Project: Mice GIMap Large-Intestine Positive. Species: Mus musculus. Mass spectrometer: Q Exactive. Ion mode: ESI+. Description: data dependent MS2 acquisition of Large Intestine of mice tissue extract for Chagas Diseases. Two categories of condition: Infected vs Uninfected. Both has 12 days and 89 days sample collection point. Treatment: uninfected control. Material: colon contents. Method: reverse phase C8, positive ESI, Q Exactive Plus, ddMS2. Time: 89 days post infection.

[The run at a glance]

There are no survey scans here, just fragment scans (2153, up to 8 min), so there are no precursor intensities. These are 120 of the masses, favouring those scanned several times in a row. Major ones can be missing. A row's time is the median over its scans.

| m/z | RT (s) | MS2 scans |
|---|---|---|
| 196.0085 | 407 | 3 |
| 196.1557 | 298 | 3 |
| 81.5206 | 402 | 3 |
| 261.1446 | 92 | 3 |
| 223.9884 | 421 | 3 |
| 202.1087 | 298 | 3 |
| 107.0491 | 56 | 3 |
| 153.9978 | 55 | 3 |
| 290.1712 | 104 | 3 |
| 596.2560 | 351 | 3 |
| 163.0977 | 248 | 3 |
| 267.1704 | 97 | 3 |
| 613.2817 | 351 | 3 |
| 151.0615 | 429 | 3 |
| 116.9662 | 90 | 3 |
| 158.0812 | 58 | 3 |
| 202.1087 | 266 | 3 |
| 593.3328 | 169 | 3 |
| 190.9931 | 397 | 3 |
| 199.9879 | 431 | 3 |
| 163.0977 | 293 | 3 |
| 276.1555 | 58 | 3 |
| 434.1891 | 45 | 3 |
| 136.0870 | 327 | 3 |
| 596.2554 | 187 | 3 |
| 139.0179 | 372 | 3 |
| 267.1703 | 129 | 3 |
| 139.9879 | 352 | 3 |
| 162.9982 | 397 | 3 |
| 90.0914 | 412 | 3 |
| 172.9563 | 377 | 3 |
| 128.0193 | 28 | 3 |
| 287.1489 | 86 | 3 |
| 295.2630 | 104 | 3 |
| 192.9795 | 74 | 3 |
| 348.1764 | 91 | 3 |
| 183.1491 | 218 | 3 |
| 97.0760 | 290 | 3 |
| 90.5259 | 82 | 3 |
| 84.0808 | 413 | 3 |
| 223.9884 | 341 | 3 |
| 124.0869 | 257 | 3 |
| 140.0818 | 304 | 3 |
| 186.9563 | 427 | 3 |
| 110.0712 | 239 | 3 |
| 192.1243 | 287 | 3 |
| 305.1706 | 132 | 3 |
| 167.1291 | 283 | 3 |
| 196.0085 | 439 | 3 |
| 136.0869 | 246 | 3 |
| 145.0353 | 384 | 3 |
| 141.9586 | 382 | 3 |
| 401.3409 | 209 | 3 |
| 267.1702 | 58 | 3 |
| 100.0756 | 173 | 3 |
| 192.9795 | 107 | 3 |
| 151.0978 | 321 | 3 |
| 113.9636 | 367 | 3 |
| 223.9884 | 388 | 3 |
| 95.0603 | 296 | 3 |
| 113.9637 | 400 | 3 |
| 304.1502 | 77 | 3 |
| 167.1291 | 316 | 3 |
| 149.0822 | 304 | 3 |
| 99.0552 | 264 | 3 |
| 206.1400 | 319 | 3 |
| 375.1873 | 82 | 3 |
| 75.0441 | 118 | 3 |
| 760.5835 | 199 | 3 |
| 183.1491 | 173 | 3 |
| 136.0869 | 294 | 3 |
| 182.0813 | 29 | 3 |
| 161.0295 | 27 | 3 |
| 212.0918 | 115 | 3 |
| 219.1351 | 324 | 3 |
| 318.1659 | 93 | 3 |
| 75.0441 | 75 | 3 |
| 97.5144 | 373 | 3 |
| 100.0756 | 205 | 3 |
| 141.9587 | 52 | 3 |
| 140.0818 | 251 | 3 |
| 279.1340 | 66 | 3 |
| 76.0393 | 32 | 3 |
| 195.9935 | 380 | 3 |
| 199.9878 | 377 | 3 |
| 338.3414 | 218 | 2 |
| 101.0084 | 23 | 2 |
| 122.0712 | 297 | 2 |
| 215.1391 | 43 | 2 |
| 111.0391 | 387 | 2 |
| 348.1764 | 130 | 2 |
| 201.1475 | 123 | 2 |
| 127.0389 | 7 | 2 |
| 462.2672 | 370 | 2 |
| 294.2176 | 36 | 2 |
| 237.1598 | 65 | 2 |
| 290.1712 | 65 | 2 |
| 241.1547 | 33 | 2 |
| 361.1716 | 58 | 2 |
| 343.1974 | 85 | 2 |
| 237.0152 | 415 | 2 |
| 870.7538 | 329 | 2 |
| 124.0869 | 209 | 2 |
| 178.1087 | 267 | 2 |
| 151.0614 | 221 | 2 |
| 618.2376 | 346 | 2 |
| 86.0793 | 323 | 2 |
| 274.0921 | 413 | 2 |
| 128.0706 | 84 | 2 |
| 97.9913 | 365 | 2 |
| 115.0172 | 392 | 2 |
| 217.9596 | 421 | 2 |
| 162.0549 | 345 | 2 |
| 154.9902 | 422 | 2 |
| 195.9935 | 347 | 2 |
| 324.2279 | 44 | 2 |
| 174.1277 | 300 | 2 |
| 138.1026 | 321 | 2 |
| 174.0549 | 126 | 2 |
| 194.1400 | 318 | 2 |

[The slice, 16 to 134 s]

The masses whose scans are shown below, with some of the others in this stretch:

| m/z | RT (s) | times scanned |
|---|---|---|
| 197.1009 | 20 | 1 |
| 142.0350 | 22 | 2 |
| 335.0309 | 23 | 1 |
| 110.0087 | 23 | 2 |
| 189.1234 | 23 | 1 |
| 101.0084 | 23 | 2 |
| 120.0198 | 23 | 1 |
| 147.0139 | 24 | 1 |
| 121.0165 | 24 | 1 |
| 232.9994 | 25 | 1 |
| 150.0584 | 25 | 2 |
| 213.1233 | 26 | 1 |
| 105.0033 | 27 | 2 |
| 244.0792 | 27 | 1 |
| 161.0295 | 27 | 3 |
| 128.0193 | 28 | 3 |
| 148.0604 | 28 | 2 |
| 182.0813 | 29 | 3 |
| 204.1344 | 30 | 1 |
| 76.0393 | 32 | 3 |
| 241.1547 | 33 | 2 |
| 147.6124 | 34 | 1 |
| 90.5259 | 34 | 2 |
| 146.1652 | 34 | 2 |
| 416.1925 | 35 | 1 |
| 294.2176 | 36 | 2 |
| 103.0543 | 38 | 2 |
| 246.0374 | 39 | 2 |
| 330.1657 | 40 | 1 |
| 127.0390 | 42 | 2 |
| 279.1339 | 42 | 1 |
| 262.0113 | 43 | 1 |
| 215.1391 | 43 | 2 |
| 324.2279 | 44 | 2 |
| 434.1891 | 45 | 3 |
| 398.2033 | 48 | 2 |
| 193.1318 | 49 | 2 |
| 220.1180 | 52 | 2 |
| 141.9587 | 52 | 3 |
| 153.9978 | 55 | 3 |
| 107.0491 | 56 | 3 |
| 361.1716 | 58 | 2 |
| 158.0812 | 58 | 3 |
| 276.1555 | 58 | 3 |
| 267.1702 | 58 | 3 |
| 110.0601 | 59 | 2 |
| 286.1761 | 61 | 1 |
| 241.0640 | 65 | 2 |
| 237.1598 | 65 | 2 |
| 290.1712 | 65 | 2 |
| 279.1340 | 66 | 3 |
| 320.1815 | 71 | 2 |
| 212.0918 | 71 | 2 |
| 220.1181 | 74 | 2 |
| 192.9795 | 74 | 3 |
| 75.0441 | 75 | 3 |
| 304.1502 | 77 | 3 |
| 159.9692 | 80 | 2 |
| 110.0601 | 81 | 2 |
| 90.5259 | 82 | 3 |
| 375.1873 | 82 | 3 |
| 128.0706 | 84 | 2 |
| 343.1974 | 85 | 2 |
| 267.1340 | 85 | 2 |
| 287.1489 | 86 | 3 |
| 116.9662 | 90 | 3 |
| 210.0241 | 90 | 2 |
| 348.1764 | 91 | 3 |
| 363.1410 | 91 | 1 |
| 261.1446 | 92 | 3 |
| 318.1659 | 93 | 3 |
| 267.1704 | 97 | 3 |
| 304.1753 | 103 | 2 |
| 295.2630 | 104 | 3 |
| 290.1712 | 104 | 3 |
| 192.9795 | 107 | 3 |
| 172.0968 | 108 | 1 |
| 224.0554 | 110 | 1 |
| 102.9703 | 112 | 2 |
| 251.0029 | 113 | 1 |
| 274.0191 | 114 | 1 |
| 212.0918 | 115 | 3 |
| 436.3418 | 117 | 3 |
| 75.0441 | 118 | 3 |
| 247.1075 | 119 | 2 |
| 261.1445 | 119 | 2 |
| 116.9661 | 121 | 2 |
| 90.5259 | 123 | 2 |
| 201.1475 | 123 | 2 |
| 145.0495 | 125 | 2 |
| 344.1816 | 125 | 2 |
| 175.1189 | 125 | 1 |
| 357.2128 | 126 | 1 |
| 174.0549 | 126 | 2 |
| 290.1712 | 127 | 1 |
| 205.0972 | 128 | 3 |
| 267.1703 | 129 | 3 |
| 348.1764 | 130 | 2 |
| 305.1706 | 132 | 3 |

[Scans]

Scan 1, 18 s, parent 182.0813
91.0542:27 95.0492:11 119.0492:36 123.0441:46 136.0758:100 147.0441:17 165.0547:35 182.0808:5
The ion is C9H12NO3+.
Fragment ions: 91.0542 = C7H7+; 95.0492 = C6H7O+; 119.0492 = C8H7O+; 123.0441 = C7H7O2+; 136.0758 = C8H10NO+; 147.0441 = C9H7O2+; 165.0547 = C9H9O3+; 182.0808 = precursor

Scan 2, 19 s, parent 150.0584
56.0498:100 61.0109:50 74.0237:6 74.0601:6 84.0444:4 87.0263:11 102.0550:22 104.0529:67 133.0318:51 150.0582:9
[M+H]+, C5H11NO2S, C(CC(N)C(=O)O)SC, Methionine [level 2].
Fragment ions: 56.0498 = C3H6N+; 61.0109 = C2H5S+; 74.0237 = C2H4NO2+; 74.0601 = C3H8NO+; 84.0444 = C4H6NO+; 87.0263 = C4H7S+; 102.0550 = C4H8NO2+; 104.0529 = C4H10NS+; 133.0318 = C5H9O2S+; 150.0582 = precursor

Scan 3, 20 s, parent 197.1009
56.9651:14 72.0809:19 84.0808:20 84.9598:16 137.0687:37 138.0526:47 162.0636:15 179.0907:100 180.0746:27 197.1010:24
Tentative: Arginine (C6H14N4O2, [M+Na]+), N=C(N)NCCCC(N)C(=O)O, or a close isomer.
Fragment ions: 84.0808 = C5H10N+; 137.0687 = C5H10N2NaO+; 138.0526 = C5H9NNaO2+; 179.0907 = C6H12N4NaO+; 180.0746 = C6H11N3NaO2+; 197.1010 = precursor

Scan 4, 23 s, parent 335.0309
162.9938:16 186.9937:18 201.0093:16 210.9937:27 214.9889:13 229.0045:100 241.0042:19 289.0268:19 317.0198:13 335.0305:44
Tentative formulas, best first: C9H16KN2O7S+, score 0.57. If right, neutral C9H16N2O7S, [M+K]+. Under C9H16KN2O7S+: assigned ions: 317.0198 C9H14KN2O6S+, 241.0042 C7H10KN2O3S+, 229.0045 C6H10KN2O3S+, 214.9889 C5H8KN2O3S+, 210.9937 C6H8KN2O2S+, 201.0093 C5H10KN2O2S+, 186.9937 C4H8KN2O2S+, 162.9938 C2H8KN2O2S+. Precursor loses H2O to 317.0198, CH2O2 to 289.0268.

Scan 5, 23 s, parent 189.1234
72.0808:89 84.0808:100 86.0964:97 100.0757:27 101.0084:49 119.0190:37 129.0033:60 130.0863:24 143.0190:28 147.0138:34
The ion is C8H17N2O3+. Class: Carboxylic acids and derivatives.
Structure candidates for C8H16N2O3 [M+H]+, most likely first: 0.26 N-alpha-acetyllysine, CC(=O)NC(CCCCN)C(=O)O; 0.74 something else
Fragment ions: 72.0808 = C4H10N+; 84.0808 = C5H10N+; 86.0964 = C5H12N+; 100.0757 = C5H10NO+; 130.0863 = C6H12NO2+

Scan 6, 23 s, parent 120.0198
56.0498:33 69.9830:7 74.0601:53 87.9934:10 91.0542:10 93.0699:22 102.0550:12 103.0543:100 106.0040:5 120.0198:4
Precursor loses CH4O to 87.9934. Small ions: 56.0498 C3H6N+.

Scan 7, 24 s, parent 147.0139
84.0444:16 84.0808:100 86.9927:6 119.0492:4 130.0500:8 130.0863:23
Unknown.

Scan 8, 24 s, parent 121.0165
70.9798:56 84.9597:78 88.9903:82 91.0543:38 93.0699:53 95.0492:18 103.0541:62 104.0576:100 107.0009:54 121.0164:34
Precursor loses CH4O to 88.9903.

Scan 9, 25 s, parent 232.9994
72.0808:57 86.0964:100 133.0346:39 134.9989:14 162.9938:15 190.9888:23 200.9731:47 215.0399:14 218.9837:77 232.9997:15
Precursor loses CH4O to 200.9731, C2H2O to 190.9888.

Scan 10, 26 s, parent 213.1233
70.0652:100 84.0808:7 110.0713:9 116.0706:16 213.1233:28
[M+H]+ of C10H16N2O3; probably Pro-Pro, O=C(O)C1CCCN1C(=O)C1CCCN1 or a near isomer. Class: Carboxylic acids and derivatives.
Fragment ions: 70.0652 = C4H8N+; 84.0808 = C5H10N+; 116.0706 = C5H10NO2+; 213.1233 = precursor

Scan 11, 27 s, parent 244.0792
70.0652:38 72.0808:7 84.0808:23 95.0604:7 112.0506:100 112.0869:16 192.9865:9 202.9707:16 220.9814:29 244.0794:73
Best ion formula, uncertain: C8H15NNaO6+.

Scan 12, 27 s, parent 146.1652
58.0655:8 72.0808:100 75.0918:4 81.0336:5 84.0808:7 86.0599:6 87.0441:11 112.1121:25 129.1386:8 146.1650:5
Best structure, with high confidence: spermidine, NCCCCNCCCN (C7H19N3, [M+H]+). Class: Organonitrogen compounds.
Structure candidates for C7H19N3 [M+H]+, most likely first: 0.91 spermidine, NCCCCNCCCN; 0.09 something else
Fragment ions: 58.0655 = C3H8N+; 72.0808 = C4H10N+; 129.1386 = C7H17N2+; 146.1650 = precursor

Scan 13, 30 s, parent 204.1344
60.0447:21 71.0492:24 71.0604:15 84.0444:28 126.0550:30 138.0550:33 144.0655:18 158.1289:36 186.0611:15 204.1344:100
Ion C8H18N3O3+, likely [M+H]+ of C8H17N3O3; structure open.
Structure candidates for C8H17N3O3 [M+H]+, most likely first: 0.15 CN=C(NC)NCCCC(O)C(=O)O (in silico); 0.85 something else
Fragment ions: 60.0447 = C2H6NO+; 71.0492 = C4H7O+; 71.0604 = C3H7N2+; 84.0444 = C4H6NO+; 126.0550 = C6H8NO2+; 144.0655 = C6H10NO3+; 158.1289 = C7H16N3O+; 204.1344 = precursor

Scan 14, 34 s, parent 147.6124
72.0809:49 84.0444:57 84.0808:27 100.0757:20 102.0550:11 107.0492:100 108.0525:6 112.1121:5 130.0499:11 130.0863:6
Unassigned.

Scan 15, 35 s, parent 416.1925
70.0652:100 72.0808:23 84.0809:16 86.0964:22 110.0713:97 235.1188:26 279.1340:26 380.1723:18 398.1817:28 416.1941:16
Tentatively NC(Cc1cnc[nH]1)C(=O)N1CCCC1C(=O)NC(Cc1ccc(O)cc1)C(=O)O or a related isomer (C20H25N5O5, [M+H]+).
Fragment ions: 70.0652 = C4H8N+; 72.0808 = C4H10N+; 84.0809 = C5H10N+; 86.0964 = C5H12N+; 110.0713 = C5H8N3+; 235.1188 = C11H15N4O2+; 279.1340 = C14H19N2O4+; 380.1723 = C20H22N5O3+; 398.1817 = C20H24N5O4+; 416.1941 = precursor

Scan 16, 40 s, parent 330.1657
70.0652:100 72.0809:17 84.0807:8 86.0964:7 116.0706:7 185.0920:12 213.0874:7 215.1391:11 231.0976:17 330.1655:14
Tentatively Asp-Pro-Val, CC(C)C(NC(=O)C1CCCN1C(=O)C(N)CC(=O)O)C(=O)O or a related isomer (C14H23N3O6, [M+H]+).
Fragment ions: 70.0652 = C4H8N+; 72.0809 = C4H10N+; 84.0807 = C5H10N+; 86.0964 = C5H12N+; 116.0706 = C5H10NO2+; 185.0920 = C8H13N2O3+; 213.0874 = C9H13N2O4+; 215.1391 = C10H19N2O3+; 231.0976 = C9H15N2O5+; 330.1655 = precursor

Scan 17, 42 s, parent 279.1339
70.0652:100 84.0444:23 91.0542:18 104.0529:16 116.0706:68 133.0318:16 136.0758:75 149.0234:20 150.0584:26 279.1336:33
Level 3: C14H18N2O4 | [M+H]+ | tyrosyl-proline or isomer | NC(Cc1ccc(O)cc1)C(=O)N1CCCC1C(=O)O.
Fragment ions: 70.0652 = C4H8N+; 91.0542 = C7H7+; 116.0706 = C5H10NO2+; 136.0758 = C8H10NO+; 279.1336 = precursor

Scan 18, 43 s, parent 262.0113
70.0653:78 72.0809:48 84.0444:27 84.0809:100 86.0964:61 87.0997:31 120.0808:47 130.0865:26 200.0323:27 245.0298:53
Small ions: 84.0444 C4H6NO+, 70.0653 C4H8N+.

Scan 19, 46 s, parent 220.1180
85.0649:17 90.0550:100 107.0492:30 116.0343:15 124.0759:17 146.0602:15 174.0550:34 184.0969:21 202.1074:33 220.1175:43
Likely pantothenic acid, CC(C)(CO)C(O)C(=O)NCCC(=O)O (C9H17NO5, [M+H]+).
Structure candidates for C9H17NO5 [M+H]+, most likely first: 0.81 pantothenic acid, CC(C)(CO)C(O)C(=O)NCCC(=O)O; 0.19 something else
Fragment ions: 85.0649 = C5H9O+; 90.0550 = C3H8NO2+; 107.0492 = C7H7O+; 116.0343 = C4H6NO3+; 124.0759 = C7H10NO+; 184.0969 = C9H14NO3+; 202.1074 = C9H16NO4+; 220.1175 = precursor

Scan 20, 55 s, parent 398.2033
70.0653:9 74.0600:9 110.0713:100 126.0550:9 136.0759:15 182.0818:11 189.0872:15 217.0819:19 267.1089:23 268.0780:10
Ion C17H28N5O6+, likely [M+H]+ of C17H27N5O6; structure open.
Structure candidates for C17H27N5O6 [M+H]+, most likely first: 0.08 CCC(C)C(NC(=O)C(CCC(=O)O)NC(=O)C(N)Cc1cnc[nH]1)C(=O)O; 0.06 CC(C)CC(NC(=O)C(CCC(=O)O)NC(=O)C(N)Cc1cnc[nH]1)C(=O)O; 0.86 something else
Fragment ions: 70.0653 = C4H8N+; 74.0600 = C3H8NO+; 110.0713 = C5H8N3+; 126.0550 = C6H8NO2+; 136.0759 = C8H10NO+; 182.0818 = C9H12NO3+; 189.0872 = C7H13N2O4+; 217.0819 = C8H13N2O5+; 267.1089 = C11H15N4O4+

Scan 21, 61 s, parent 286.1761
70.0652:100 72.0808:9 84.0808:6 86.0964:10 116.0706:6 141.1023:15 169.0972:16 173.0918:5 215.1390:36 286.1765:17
Tentatively Ala-Pro-Val, CC(N)C(=O)N1CCCC1C(=O)NC(C(=O)O)C(C)C or a related isomer (C13H23N3O4, [M+H]+).
Fragment ions: 70.0652 = C4H8N+; 72.0808 = C4H10N+; 84.0808 = C5H10N+; 86.0964 = C5H12N+; 116.0706 = C5H10NO2+; 141.1023 = C7H13N2O+; 169.0972 = C8H13N2O2+; 173.0918 = C7H13N2O3+; 215.1390 = C10H19N2O3+; 286.1765 = precursor

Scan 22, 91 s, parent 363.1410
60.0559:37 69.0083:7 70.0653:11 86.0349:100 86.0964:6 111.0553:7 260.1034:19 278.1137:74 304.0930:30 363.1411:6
Tentative formulas, best first: C15H19N6O5+, score 0.50. Small ions: 111.0553 C5H7N2O+, 86.0964 C5H12N+, 70.0653 C4H8N+, 69.0083 C2HN2O+.

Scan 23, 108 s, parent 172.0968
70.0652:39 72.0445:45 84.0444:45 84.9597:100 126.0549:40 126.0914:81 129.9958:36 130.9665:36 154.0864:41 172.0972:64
Ion C8H14NO3+, likely [M+H]+ of C8H13NO3; structure open.
Structure candidates, most likely first: 0.07 1,7.alpha.-Diepialexine, OCC1C(O)C(O)C2C(O)CCN12 as [M+H-H2O]+; 0.03 6,7-dihydroxy-8-methyl-8-azabicyclo[3.2.1]octan-3-one, CN1C2CC(=O)CC1C(O)C2O as [M+H]+; 0.90 something else
Fragment ions: 70.0652 = C4H8N+; 72.0445 = C3H6NO+; 84.0444 = C4H6NO+; 126.0549 = C6H8NO2+; 126.0914 = C7H12NO+; 154.0864 = C8H12NO2+; 172.0972 = precursor

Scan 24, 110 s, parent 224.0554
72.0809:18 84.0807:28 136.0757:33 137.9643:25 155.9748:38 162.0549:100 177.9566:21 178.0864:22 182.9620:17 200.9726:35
Ion C10H10NO5+, likely [M+H]+ of C10H9NO5; structure open.

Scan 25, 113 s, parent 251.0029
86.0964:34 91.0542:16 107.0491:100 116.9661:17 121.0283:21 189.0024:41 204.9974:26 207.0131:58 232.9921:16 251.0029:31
Precursor loses H2O to 232.9921, CO2 to 207.0131, CH2O2 to 204.9974.

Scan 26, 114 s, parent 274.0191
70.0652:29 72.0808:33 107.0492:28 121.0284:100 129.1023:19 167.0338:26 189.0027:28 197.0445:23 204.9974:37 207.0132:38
Tentative formulas, best first: C9H8NO9+, score 0.53. Under C9H8NO9+: assigned ions: 207.0132 C6H7O8+, 204.9974 C6H5O8+, 189.0027 C6H5O7+, 167.0338 C8H7O4+, 121.0284 C7H5O2+.

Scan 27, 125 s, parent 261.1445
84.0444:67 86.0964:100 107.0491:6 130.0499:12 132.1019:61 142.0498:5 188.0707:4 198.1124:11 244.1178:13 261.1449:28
Level 2: gamma-Glutamylleucine | C11H20N2O5 | [M+H]+ | CC(C)CC(N=C(O)CCC(N)C(=O)O)C(=O)O Regioisomers cannot be ruled out by MS2.
Fragment ions: 84.0444 = C4H6NO+; 86.0964 = C5H12N+; 130.0499 = C5H8NO3+; 132.1019 = C6H14NO2+; 142.0498 = C6H8NO3+; 198.1124 = C10H16NO3+; 244.1178 = C11H18NO5+; 261.1449 = precursor

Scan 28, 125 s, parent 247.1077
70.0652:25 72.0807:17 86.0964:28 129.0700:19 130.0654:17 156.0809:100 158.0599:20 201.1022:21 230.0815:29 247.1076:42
The ion is C13H15N2O3+.
Fragment ions: 70.0652 = C4H8N+; 72.0807 = C4H10N+; 129.0700 = C10H9+; 130.0654 = C9H8N+; 156.0809 = C11H10N+; 158.0599 = C10H8NO+; 201.1022 = C12H13N2O+; 230.0815 = C13H12NO3+; 247.1076 = precursor

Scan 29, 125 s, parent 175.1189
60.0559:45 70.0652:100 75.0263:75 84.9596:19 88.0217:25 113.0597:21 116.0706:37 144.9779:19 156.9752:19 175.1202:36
Ion C6H15N4O2+, likely [M+H]+ of C6H14N4O2; structure open.
Structure candidates for C6H14N4O2 [M+H]+, most likely first: 0.34 Arginine, NC(N)=NCCCC(N)C(=O)O; 0.66 something else
Fragment ions: 70.0652 = C4H8N+; 116.0706 = C5H10NO2+; 175.1202 = precursor

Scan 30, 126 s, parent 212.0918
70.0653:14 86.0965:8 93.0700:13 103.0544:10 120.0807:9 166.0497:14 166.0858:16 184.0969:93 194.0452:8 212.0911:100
Ion C10H14NO4+, likely [M+H]+ of C10H13NO4; structure open.
Structure candidates for C10H13NO4 [M+H]+, most likely first: 0.36 5-(3,4-dihydroxybutyl)pyridine-2-carboxylic acid, O=C(O)c1ccc(CCC(O)CO)cn1; 0.64 something else
Fragment ions: 70.0653 = C4H8N+; 93.0700 = C7H9+; 103.0544 = C8H7+; 120.0807 = C8H10N+; 166.0497 = C8H8NO3+; 166.0858 = C9H12NO2+; 184.0969 = C9H14NO3+; 212.0911 = precursor

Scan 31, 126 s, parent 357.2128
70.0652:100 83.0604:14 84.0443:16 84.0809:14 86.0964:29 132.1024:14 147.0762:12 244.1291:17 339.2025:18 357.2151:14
Ion C16H29N4O5+, likely [M+H]+ of C16H28N4O5; structure open.
Structure candidates for C16H28N4O5 [M+H]+, most likely first: 0.11 Gln-Pro-Ile, CCC(C)C(NC(=O)C1CCCN1C(=O)C(N)CCC(N)=O)C(=O)O; 0.06 Gln-Ile-Pro, CCC(C)C(NC(=O)C(N)CCC(N)=O)C(=O)N1CCCC1C(=O)O; 0.83 something else
Fragment ions: 70.0652 = C4H8N+; 83.0604 = C4H7N2+; 84.0443 = C4H6NO+; 84.0809 = C5H10N+; 86.0964 = C5H12N+; 132.1024 = C6H14NO2+; 147.0762 = C5H11N2O3+; 244.1291 = C10H18N3O4+; 339.2025 = C16H27N4O4+; 357.2151 = precursor

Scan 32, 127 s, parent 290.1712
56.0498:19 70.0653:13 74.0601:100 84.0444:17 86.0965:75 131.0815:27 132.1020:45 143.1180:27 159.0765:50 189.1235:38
Ion C12H24N3O5+, likely [M+H]+ of C12H23N3O5; structure open. Class: Carboxylic acids and derivatives.
Structure candidates for C12H23N3O5 [M+H]+, most likely first: 0.29 Thr-Gly-Leu, CC(C)CC(NC(=O)CNC(=O)C(N)C(C)O)C(=O)O; 0.13 Thr-Gly-Ile, CCC(C)C(NC(=O)CNC(=O)C(N)C(C)O)C(=O)O; 0.58 something else
Fragment ions: 56.0498 = C3H6N+; 70.0653 = C4H8N+; 74.0601 = C3H8NO+; 84.0444 = C4H6NO+; 86.0965 = C5H12N+; 131.0815 = C5H11N2O2+; 132.1020 = C6H14NO2+; 143.1180 = C7H15N2O+; 159.0765 = C6H11N2O3+; 189.1235 = C8H17N2O3+

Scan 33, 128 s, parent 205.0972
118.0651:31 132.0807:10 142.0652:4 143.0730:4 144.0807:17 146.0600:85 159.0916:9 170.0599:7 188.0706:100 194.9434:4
Neutral formula C11H12N2O2 ([M+H]+); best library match Tryptophan, SMILES NC(Cc1c[nH]c2ccccc12)C(=O)O.
Fragment ions: 118.0651 = C8H8N+; 132.0807 = C9H10N+; 142.0652 = C10H8N+; 144.0807 = C10H10N+; 146.0600 = C9H8NO+; 159.0916 = C10H11N2+ tryptophan immonium; 170.0599 = C11H8NO+; 188.0706 = C11H10NO2+

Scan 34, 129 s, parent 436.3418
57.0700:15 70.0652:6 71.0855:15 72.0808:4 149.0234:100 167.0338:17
Ion C26H46NO4+, likely [M+NH4]+ of C26H42O4; structure open.
Fragment ions: 57.0700 = C4H9+; 71.0855 = C5H11+; 149.0234 = C8H5O3+; 167.0338 = C8H7O4+

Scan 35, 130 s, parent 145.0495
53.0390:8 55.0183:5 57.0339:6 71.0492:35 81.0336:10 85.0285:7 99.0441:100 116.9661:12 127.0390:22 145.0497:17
The ion is C6H9O4+.
Fragment ions: 53.0390 = C4H5+; 55.0183 = C3H3O+; 57.0339 = C3H5O+; 71.0492 = C4H7O+; 81.0336 = C5H5O+; 85.0285 = C4H5O2+; 99.0441 = C5H7O2+; 127.0390 = C6H7O3+; 145.0497 = precursor

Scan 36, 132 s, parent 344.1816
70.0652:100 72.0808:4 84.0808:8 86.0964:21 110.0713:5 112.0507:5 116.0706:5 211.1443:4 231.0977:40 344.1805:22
Ion C15H26N3O6+, likely [M+H]+ of C15H25N3O6; structure open. Class: Polypeptides.
Structure candidates for C15H25N3O6 [M+H]+, most likely first: 0.49 Ile-Asp-Pro, CCC(C)C(N)C(=O)NC(CC(=O)O)C(=O)N1CCCC1C(=O)O; 0.11 Leu-Asp-Pro, CC(C)CC(N)C(=O)NC(CC(=O)O)C(=O)N1CCCC1C(=O)O; 0.40 something else
Fragment ions: 70.0652 = C4H8N+; 72.0808 = C4H10N+; 84.0808 = C5H10N+; 86.0964 = C5H12N+; 110.0713 = C5H8N3+; 112.0507 = C4H6N3O+; 116.0706 = C5H10NO2+; 231.0977 = C9H15N2O5+; 344.1805 = precursor

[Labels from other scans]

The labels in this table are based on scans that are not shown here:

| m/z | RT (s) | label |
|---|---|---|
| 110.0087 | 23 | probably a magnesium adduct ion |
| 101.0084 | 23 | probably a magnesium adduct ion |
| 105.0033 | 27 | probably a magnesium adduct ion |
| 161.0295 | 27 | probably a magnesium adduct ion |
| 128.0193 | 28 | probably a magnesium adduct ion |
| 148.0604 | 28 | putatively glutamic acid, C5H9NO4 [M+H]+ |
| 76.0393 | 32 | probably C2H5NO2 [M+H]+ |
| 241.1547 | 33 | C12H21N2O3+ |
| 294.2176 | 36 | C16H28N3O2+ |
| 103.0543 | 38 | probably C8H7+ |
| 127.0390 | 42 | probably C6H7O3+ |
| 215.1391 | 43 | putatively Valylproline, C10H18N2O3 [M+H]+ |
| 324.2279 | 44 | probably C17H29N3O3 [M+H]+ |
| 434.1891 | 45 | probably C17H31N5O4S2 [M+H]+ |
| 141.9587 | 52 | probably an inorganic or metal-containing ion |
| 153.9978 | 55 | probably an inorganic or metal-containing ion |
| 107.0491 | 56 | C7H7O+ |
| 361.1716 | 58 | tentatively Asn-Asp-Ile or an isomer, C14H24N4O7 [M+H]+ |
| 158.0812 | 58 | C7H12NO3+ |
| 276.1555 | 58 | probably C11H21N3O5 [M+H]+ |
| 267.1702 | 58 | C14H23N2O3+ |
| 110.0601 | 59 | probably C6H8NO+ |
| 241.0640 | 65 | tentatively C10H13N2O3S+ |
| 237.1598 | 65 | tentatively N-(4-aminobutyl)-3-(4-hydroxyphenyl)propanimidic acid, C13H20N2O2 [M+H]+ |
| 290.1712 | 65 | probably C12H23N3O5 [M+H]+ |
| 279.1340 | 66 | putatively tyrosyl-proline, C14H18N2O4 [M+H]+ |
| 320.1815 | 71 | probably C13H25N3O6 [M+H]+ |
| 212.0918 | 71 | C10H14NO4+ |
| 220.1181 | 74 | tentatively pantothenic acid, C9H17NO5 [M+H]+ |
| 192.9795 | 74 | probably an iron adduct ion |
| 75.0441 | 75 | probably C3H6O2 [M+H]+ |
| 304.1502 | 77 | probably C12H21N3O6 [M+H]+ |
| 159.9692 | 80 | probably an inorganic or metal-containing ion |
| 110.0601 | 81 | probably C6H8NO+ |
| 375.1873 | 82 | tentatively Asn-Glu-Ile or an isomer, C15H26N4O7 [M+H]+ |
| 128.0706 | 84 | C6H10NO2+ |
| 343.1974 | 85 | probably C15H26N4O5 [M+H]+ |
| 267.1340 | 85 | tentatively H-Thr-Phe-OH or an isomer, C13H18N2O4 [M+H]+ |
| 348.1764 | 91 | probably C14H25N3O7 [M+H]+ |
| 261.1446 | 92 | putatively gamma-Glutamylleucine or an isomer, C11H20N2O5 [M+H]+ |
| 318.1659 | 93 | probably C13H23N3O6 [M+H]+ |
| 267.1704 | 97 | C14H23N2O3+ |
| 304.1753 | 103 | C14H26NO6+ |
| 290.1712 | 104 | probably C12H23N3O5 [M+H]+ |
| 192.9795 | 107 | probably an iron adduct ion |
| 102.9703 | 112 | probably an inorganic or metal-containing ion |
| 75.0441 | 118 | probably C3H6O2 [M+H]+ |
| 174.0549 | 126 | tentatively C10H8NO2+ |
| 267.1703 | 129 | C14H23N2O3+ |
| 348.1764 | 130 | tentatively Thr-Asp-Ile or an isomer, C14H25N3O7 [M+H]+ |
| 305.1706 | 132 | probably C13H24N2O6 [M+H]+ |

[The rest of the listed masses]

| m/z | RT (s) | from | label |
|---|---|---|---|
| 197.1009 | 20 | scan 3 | tentatively Arginine or an isomer, C6H14N4O2 [M+Na]+ |
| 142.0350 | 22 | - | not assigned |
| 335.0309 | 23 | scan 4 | not assigned |
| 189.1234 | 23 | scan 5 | C8H17N2O3+ |
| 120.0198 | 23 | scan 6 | not assigned |
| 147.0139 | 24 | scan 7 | not assigned |
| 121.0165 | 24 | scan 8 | not assigned |
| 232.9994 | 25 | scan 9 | not assigned |
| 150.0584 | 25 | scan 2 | putatively Methionine, C5H11NO2S [M+H]+ |
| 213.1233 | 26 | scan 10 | likely Pro-Pro or an isomer, C10H16N2O3 [M+H]+ |
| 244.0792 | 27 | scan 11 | tentatively C8H15NNaO6+ |
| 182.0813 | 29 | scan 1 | C9H12NO3+ |
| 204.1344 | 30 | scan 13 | probably C8H17N3O3 [M+H]+ |
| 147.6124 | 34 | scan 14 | not assigned |
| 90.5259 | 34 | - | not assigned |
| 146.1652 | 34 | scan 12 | spermidine, C7H19N3 [M+H]+ |
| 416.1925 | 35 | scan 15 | tentatively NC(Cc1cnc[nH]1)C(=O)N1CCCC1C(=O)NC(Cc1ccc(O)cc1)C(=O)O or an isomer, C20H25N5O5 [M+H]+ |
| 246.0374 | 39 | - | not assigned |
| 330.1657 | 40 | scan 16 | tentatively Asp-Pro-Val or an isomer, C14H23N3O6 [M+H]+ |
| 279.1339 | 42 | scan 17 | tentatively tyrosyl-proline or an isomer, C14H18N2O4 [M+H]+ |
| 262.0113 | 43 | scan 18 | not assigned |
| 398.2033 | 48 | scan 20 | probably C17H27N5O6 [M+H]+ |
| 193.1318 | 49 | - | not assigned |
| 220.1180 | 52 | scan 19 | likely pantothenic acid, C9H17NO5 [M+H]+ |
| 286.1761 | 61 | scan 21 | tentatively Ala-Pro-Val or an isomer, C13H23N3O4 [M+H]+ |
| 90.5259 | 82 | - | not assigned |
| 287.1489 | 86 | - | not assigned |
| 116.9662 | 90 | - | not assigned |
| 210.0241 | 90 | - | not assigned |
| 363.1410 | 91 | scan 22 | not assigned |
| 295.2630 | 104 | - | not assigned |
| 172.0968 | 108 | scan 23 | probably C8H13NO3 [M+H]+ |
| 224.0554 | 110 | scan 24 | probably C10H9NO5 [M+H]+ |
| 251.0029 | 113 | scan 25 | not assigned |
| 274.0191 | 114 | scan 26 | not assigned |
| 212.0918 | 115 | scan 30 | probably C10H13NO4 [M+H]+ |
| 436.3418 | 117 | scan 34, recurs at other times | probably C26H42O4 [M+NH4]+ (perhaps background, or a peak's tail) |
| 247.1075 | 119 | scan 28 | C13H15N2O3+ |
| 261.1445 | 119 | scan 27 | putatively gamma-Glutamylleucine or an isomer, C11H20N2O5 [M+H]+ |
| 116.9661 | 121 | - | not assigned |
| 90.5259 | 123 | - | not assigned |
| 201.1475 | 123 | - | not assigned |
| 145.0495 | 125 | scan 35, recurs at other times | C6H9O4+ (perhaps background, or a peak's tail) |
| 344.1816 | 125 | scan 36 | probably C15H25N3O6 [M+H]+ |
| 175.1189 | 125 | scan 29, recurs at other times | probably C6H14N4O2 [M+H]+ (perhaps background, or a peak's tail) |
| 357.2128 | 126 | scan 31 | probably C16H28N4O5 [M+H]+ |
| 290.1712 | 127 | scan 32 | probably C12H23N3O5 [M+H]+ |
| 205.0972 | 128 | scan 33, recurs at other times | putatively Tryptophan, C11H12N2O2 [M+H]+ (perhaps background, or a peak's tail) |